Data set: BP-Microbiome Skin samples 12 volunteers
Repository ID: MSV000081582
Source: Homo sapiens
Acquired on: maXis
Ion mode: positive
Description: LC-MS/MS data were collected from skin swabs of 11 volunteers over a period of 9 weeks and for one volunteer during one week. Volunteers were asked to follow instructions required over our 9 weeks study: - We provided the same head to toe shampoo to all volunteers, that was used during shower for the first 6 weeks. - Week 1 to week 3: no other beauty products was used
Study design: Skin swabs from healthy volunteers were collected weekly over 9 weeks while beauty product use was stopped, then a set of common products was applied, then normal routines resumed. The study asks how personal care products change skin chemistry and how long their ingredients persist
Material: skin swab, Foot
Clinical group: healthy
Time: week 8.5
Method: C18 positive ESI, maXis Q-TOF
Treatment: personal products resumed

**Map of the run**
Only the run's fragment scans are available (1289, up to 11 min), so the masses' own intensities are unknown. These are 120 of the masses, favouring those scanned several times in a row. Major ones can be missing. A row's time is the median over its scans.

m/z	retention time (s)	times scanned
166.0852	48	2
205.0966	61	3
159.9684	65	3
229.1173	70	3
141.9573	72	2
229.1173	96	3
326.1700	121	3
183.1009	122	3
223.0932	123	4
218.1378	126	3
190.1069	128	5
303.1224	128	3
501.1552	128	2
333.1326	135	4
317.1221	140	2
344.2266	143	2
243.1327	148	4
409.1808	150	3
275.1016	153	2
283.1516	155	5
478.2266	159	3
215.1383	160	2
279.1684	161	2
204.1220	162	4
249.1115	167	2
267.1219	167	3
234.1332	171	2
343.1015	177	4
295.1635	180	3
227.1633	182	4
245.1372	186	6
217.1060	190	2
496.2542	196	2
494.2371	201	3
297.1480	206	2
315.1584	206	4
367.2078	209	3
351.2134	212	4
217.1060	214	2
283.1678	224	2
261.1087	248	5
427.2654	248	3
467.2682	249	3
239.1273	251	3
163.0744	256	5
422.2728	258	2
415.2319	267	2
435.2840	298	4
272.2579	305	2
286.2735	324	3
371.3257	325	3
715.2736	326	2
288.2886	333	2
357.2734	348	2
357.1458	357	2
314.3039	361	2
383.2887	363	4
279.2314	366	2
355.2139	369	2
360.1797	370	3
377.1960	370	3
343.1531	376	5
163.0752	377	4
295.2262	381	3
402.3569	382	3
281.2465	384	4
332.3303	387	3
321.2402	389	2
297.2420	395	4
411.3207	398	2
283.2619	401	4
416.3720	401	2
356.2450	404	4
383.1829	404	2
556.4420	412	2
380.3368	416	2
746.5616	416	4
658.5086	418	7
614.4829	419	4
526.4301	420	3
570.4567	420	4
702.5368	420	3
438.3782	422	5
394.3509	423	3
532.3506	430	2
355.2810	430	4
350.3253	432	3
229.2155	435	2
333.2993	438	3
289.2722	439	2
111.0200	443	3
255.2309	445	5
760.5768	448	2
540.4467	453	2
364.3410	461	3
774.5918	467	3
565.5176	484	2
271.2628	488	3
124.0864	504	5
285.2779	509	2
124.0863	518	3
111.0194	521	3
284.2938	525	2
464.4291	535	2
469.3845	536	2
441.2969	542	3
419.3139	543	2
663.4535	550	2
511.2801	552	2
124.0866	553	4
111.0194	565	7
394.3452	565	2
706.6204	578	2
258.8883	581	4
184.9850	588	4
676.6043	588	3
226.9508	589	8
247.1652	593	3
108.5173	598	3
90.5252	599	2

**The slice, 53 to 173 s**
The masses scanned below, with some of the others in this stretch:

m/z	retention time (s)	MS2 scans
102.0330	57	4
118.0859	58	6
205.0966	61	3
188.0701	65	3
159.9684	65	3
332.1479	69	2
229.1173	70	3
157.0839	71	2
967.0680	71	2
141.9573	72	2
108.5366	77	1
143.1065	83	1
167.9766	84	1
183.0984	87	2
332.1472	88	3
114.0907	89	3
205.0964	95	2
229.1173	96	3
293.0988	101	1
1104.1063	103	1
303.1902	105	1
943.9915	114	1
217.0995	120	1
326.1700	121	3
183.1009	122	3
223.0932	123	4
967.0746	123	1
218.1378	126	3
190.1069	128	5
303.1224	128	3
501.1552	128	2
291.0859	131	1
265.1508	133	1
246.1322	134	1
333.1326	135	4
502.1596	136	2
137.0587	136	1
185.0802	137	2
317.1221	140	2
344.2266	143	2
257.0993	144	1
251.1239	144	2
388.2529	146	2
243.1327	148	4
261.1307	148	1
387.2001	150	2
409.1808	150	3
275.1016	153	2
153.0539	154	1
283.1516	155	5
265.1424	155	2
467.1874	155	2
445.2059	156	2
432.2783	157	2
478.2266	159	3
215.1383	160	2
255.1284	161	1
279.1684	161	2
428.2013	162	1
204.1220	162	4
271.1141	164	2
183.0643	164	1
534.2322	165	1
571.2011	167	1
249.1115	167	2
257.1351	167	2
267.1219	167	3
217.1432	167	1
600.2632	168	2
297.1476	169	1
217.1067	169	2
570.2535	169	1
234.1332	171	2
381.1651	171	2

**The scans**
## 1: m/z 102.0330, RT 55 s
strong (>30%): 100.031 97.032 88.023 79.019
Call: Best ion formula, uncertain: C7H4N+. May be an in-source fragment. Much of the strong signal is not assigned to this ion.

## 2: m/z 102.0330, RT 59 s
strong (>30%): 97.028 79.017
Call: Best ion formula, uncertain: C7H4N+. May be an in-source fragment. Much of the strong signal is not assigned to this ion.

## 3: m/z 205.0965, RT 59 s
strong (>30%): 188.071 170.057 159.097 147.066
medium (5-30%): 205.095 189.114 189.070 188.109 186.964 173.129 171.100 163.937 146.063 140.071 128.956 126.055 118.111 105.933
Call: C11H13N2O2+; most likely C11H12N2O2 as [M+H]+. No structure assigned.

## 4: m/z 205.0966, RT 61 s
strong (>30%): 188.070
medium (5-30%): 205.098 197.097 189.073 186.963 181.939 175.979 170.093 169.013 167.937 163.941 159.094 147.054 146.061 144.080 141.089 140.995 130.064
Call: [M+H]+ of C11H12N2O2, probably Tryptophan, NC(Cc1c[nH]c2ccccc12)C(=O)O. Likely class: Indoles and derivatives. This scan alone may not settle the call.
Fragment ions:
130.064 = C9H8N+ indolylmethyl (quinolinium)
144.080 = C10H10N+ loss of CH3NO2
146.061 = C9H8NO+ loss of C2H5NO
147.054 = C8H7N2O+ loss of C3H6O
188.070 = C11H10NO2+ loss of NH3
205.098 = C11H13N2O2+ (precursor)
Chance of each structure for C11H12N2O2 [M+H]+:
Tryptophan, NC(Cc1c[nH]c2ccccc12)C(=O)O (79%)
none of these (21%)

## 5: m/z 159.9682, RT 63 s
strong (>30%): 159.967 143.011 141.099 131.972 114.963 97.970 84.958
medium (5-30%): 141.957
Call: Likely inorganic or metal-containing ion. This scan alone may not settle the call.

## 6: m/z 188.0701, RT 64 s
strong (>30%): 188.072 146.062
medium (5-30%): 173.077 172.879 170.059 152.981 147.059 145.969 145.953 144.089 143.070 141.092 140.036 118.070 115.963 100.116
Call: Comes out with scan 4, and the two masses fit one molecule, C11H12N2O2, as [M+H]+ there and [M+H-NH3]+ here. From this scan alone: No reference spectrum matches. Formula: undetermined. Losses from the precursor: H2O to 170.059.

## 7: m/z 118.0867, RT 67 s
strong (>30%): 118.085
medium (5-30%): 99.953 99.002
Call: Best ion formula, uncertain: C5H12NO2+.

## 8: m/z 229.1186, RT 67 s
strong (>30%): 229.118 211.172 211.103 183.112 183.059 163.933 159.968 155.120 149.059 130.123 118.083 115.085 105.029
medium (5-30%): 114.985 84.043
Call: Best ion formula, uncertain: C10H17N2O4+. This scan alone may not settle the call.

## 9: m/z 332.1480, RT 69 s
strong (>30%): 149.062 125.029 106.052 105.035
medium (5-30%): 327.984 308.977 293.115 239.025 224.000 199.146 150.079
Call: Best ion formula, uncertain: C18H22NO5+. This scan alone may not settle the call. Much of the strong signal is not assigned to this ion.

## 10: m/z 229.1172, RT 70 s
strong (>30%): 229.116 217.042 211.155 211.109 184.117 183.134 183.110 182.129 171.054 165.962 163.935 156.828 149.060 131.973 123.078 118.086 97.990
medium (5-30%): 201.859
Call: Ion formula C10H17N2O4+; adduct and structure open. This scan alone may not settle the call.

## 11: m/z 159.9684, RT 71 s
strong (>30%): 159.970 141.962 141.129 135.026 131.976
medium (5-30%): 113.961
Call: Best ion formula, uncertain: C4H2NO4S+. This scan alone may not settle the call.

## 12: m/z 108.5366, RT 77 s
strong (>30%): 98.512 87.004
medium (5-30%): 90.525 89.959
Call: Likely inorganic or metal-containing ion. This scan alone may not settle the call.

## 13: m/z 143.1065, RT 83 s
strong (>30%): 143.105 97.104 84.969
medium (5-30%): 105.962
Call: C8H15O2+; most likely C8H14O2 as [M+H]+. No structure assigned.

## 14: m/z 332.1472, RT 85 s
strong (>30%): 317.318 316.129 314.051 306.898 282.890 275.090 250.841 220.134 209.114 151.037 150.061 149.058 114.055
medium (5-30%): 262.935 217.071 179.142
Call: Best ion formula, uncertain: C18H22NO5+. This scan alone may not settle the call.

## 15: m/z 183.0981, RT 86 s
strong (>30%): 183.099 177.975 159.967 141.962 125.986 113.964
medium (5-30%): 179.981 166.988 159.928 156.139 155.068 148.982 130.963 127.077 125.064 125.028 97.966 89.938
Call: Likely inorganic or metal-containing ion. This scan alone may not settle the call.

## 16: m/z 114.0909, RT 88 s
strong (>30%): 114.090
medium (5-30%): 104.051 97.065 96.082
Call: C6H12NO+; most likely C6H11NO as [M+H]+. No structure assigned.
Fragment ions:
96.082 = C6H10N+ loss of H2O
97.065 = C6H9O+ loss of NH3
114.090 = C6H12NO+ (precursor)

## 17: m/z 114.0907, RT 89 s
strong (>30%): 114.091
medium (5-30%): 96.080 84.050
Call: C6H12NO+; most likely C6H11NO as [M+H]+. No structure assigned. This scan alone may not settle the call.
Fragment ions:
96.080 = C6H10N+ loss of H2O
114.091 = C6H12NO+ (precursor)

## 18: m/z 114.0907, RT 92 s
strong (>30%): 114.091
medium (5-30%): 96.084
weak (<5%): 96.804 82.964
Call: Ion formula C6H12NO+; adduct and structure open. This scan alone may not settle the call.

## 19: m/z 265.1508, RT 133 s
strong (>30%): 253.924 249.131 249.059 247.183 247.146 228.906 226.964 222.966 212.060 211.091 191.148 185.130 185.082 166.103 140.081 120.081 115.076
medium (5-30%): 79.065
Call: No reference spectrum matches. Formula: undetermined. Fragments with one fitting formula: 120.081 C8H10N+, 115.076 C6H11O2+.

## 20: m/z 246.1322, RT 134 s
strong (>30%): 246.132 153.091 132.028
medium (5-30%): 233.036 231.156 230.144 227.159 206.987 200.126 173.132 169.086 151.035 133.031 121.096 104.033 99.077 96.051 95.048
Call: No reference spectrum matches. Formula: undetermined. Losses from the precursor: CH2O2 to 200.126. Fragments with one fitting formula: 104.033 C3H6NO3+.

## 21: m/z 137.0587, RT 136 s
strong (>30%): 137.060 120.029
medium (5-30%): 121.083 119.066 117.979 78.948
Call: Best ion formula, uncertain: C8H9O2+. This scan alone may not settle the call.

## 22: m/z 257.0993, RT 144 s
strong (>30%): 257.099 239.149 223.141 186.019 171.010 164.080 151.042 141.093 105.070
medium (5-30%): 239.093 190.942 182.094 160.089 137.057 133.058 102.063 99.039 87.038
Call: Ion formula C10H18NaO6+; adduct and structure open. This ion alone may not settle the call. Much of the strong signal is not assigned to this ion.

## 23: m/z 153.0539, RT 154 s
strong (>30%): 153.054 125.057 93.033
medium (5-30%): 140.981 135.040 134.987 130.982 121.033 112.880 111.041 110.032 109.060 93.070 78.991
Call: C8H9O3+; most likely C8H8O3 as [M+H]+. No structure assigned.

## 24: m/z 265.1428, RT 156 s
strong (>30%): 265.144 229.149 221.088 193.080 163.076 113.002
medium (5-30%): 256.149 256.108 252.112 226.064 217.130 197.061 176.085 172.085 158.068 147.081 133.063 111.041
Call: Best ion formula, uncertain: C15H21O4+. This scan alone may not settle the call. Much of the strong signal is not assigned to this ion.

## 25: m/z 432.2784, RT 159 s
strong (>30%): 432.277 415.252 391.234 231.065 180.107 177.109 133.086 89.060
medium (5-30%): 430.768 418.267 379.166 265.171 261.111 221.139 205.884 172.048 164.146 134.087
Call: Best ion formula, uncertain: C18H42NO10+. The call may need more than this one scan.

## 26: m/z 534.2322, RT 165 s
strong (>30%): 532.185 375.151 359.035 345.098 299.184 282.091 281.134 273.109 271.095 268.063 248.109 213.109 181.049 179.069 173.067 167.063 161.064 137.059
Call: Best ion formula, uncertain: C27H36NO10+. The call may need more than this one scan.
Fragment ions:
137.059 = C8H9O2+
179.069 = C10H11O3+
181.049 = C9H9O4+
271.095 = C16H15O4+
281.134 = C22H17+
282.091 = C20H12NO+
299.184 = C16H27O5+
345.098 = C18H17O7+

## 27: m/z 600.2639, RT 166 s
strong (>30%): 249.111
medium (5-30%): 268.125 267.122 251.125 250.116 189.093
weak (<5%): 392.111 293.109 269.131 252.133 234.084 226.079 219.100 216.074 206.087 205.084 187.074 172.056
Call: [M+NH4]+ of C28H38O13. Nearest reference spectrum Lyoniresinol 9'-glucoside, COc1cc(C2c3c(cc(OC)c(O)c3OC)CC(CO)C2COC2OC(CO)C(O)C(O)C2O)cc(OC)c1O; the fit is partial, so an isomer is as likely. Could also be COc1cc(C2c3c(cc(OC)c(O)c3OC)CC(COC3OC(CO)C(O)C(O)C3O)C2CO)cc(OC)c1O. Belongs to Lignan glycosides.
Fragment ions:
187.074 = C12H11O2+
219.100 = C13H15O3+
249.111 = C14H17O4+
267.122 = C14H19O5+

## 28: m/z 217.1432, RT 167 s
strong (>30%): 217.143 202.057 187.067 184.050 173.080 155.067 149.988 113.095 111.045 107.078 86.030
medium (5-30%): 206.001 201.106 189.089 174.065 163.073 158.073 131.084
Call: Best ion formula, uncertain: C11H21O4+. The call may need more than this one scan. Much of the strong signal is not assigned to this ion.

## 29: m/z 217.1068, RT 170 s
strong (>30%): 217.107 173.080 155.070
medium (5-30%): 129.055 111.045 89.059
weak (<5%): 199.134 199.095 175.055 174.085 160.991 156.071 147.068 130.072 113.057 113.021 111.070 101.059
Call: Ion formula C10H17O5+; adduct and structure open.
Fragment ions:
89.059 = C4H9O2+
101.059 = C5H9O2+
111.045 = C6H7O2+
129.055 = C6H9O3+ loss of C4H8O2
155.070 = C8H11O3+ loss of C2H6O2
173.080 = C8H13O4+ loss of C2H4O
199.095 = C10H15O4+ loss of H2O
217.107 = C10H17O5+ (precursor)

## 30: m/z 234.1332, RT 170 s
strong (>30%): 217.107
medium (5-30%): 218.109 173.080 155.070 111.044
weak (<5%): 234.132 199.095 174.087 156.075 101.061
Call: Ion formula C10H20NO5+; adduct and structure open.
Fragment ions:
111.044 = C6H7O2+
155.070 = C8H11O3+
173.080 = C8H13O4+ loss of C2H7NO
217.107 = C10H17O5+ loss of NH3
234.132 = C10H20NO5+ (precursor)

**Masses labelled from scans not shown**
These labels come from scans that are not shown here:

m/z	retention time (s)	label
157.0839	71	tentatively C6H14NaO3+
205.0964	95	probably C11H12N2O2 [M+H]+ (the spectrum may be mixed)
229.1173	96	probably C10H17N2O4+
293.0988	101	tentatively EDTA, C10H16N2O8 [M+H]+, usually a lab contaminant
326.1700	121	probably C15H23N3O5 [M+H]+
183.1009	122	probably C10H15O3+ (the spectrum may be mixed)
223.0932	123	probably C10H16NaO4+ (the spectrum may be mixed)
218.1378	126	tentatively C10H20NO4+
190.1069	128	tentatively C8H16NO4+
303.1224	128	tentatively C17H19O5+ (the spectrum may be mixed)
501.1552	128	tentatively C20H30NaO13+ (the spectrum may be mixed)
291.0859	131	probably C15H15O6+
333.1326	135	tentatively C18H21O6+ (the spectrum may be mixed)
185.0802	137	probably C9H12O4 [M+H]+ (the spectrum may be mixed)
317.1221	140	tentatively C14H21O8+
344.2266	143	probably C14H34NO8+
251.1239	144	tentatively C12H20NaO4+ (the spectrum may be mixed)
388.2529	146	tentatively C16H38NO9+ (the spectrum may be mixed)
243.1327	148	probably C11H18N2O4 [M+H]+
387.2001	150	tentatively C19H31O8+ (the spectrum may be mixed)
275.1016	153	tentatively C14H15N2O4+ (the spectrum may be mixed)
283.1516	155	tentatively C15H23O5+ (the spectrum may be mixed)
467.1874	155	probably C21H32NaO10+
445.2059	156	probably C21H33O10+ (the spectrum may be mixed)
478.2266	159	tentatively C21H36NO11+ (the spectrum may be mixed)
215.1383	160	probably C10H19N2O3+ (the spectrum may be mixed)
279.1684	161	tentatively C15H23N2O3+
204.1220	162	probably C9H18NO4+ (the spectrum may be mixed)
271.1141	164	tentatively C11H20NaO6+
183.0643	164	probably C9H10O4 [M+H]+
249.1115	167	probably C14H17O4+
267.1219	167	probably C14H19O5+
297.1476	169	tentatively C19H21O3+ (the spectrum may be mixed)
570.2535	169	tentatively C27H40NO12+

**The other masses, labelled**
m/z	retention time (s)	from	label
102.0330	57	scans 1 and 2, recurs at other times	tentatively C7H4N+ (the spectrum may be mixed) (perhaps background, or a peak's tail)
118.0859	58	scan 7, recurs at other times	tentatively C5H12NO2+ (perhaps background, or a peak's tail)
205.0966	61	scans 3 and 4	likely Tryptophan, C11H12N2O2 [M+H]+
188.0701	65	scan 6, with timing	probably [M+H-NH3]+ of the molecule that gives 205.0966 (likely Tryptophan)
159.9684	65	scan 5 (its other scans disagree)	probably an inorganic or metal-containing ion
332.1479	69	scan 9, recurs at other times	tentatively C18H22NO5+ (the spectrum may be mixed) (perhaps background, or a peak's tail)
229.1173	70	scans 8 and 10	tentatively C10H17N2O4+
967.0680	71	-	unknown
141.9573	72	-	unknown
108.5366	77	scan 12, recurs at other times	probably an inorganic or metal-containing ion (perhaps background, or a peak's tail)
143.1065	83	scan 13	probably C8H14O2 [M+H]+
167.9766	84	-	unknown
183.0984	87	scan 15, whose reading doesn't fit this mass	unknown
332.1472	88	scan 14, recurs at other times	tentatively C18H22NO5+ (perhaps background, or a peak's tail)
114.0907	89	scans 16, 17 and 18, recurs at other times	probably C6H11NO [M+H]+ (perhaps background, or a peak's tail)
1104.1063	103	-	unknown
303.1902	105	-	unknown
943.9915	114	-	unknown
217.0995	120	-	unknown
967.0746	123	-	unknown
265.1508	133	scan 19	unknown
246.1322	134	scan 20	unknown
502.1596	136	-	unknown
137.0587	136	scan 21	tentatively C8H9O2+
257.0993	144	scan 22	probably C10H18NaO6+ (the spectrum may be mixed)
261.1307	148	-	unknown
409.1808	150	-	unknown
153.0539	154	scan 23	probably C8H8O3 [M+H]+
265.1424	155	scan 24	tentatively C15H21O4+ (the spectrum may be mixed)
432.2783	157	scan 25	tentatively C18H42NO10+
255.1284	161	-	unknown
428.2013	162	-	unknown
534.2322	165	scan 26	tentatively C27H36NO10+
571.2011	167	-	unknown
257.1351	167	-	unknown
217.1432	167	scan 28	tentatively C11H21O4+ (the spectrum may be mixed)
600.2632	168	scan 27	tentatively Lyoniresinol 9'-glucoside or an isomer, C28H38O13 [M+NH4]+
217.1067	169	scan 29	C10H17O5+
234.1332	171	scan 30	C10H20NO5+
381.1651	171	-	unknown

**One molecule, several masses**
- At 61 s, 2 masses probably come from one molecule, likely Tryptophan (C11H12N2O2): 205.0966 [M+H]+ and 188.0701 [M+H-NH3]+.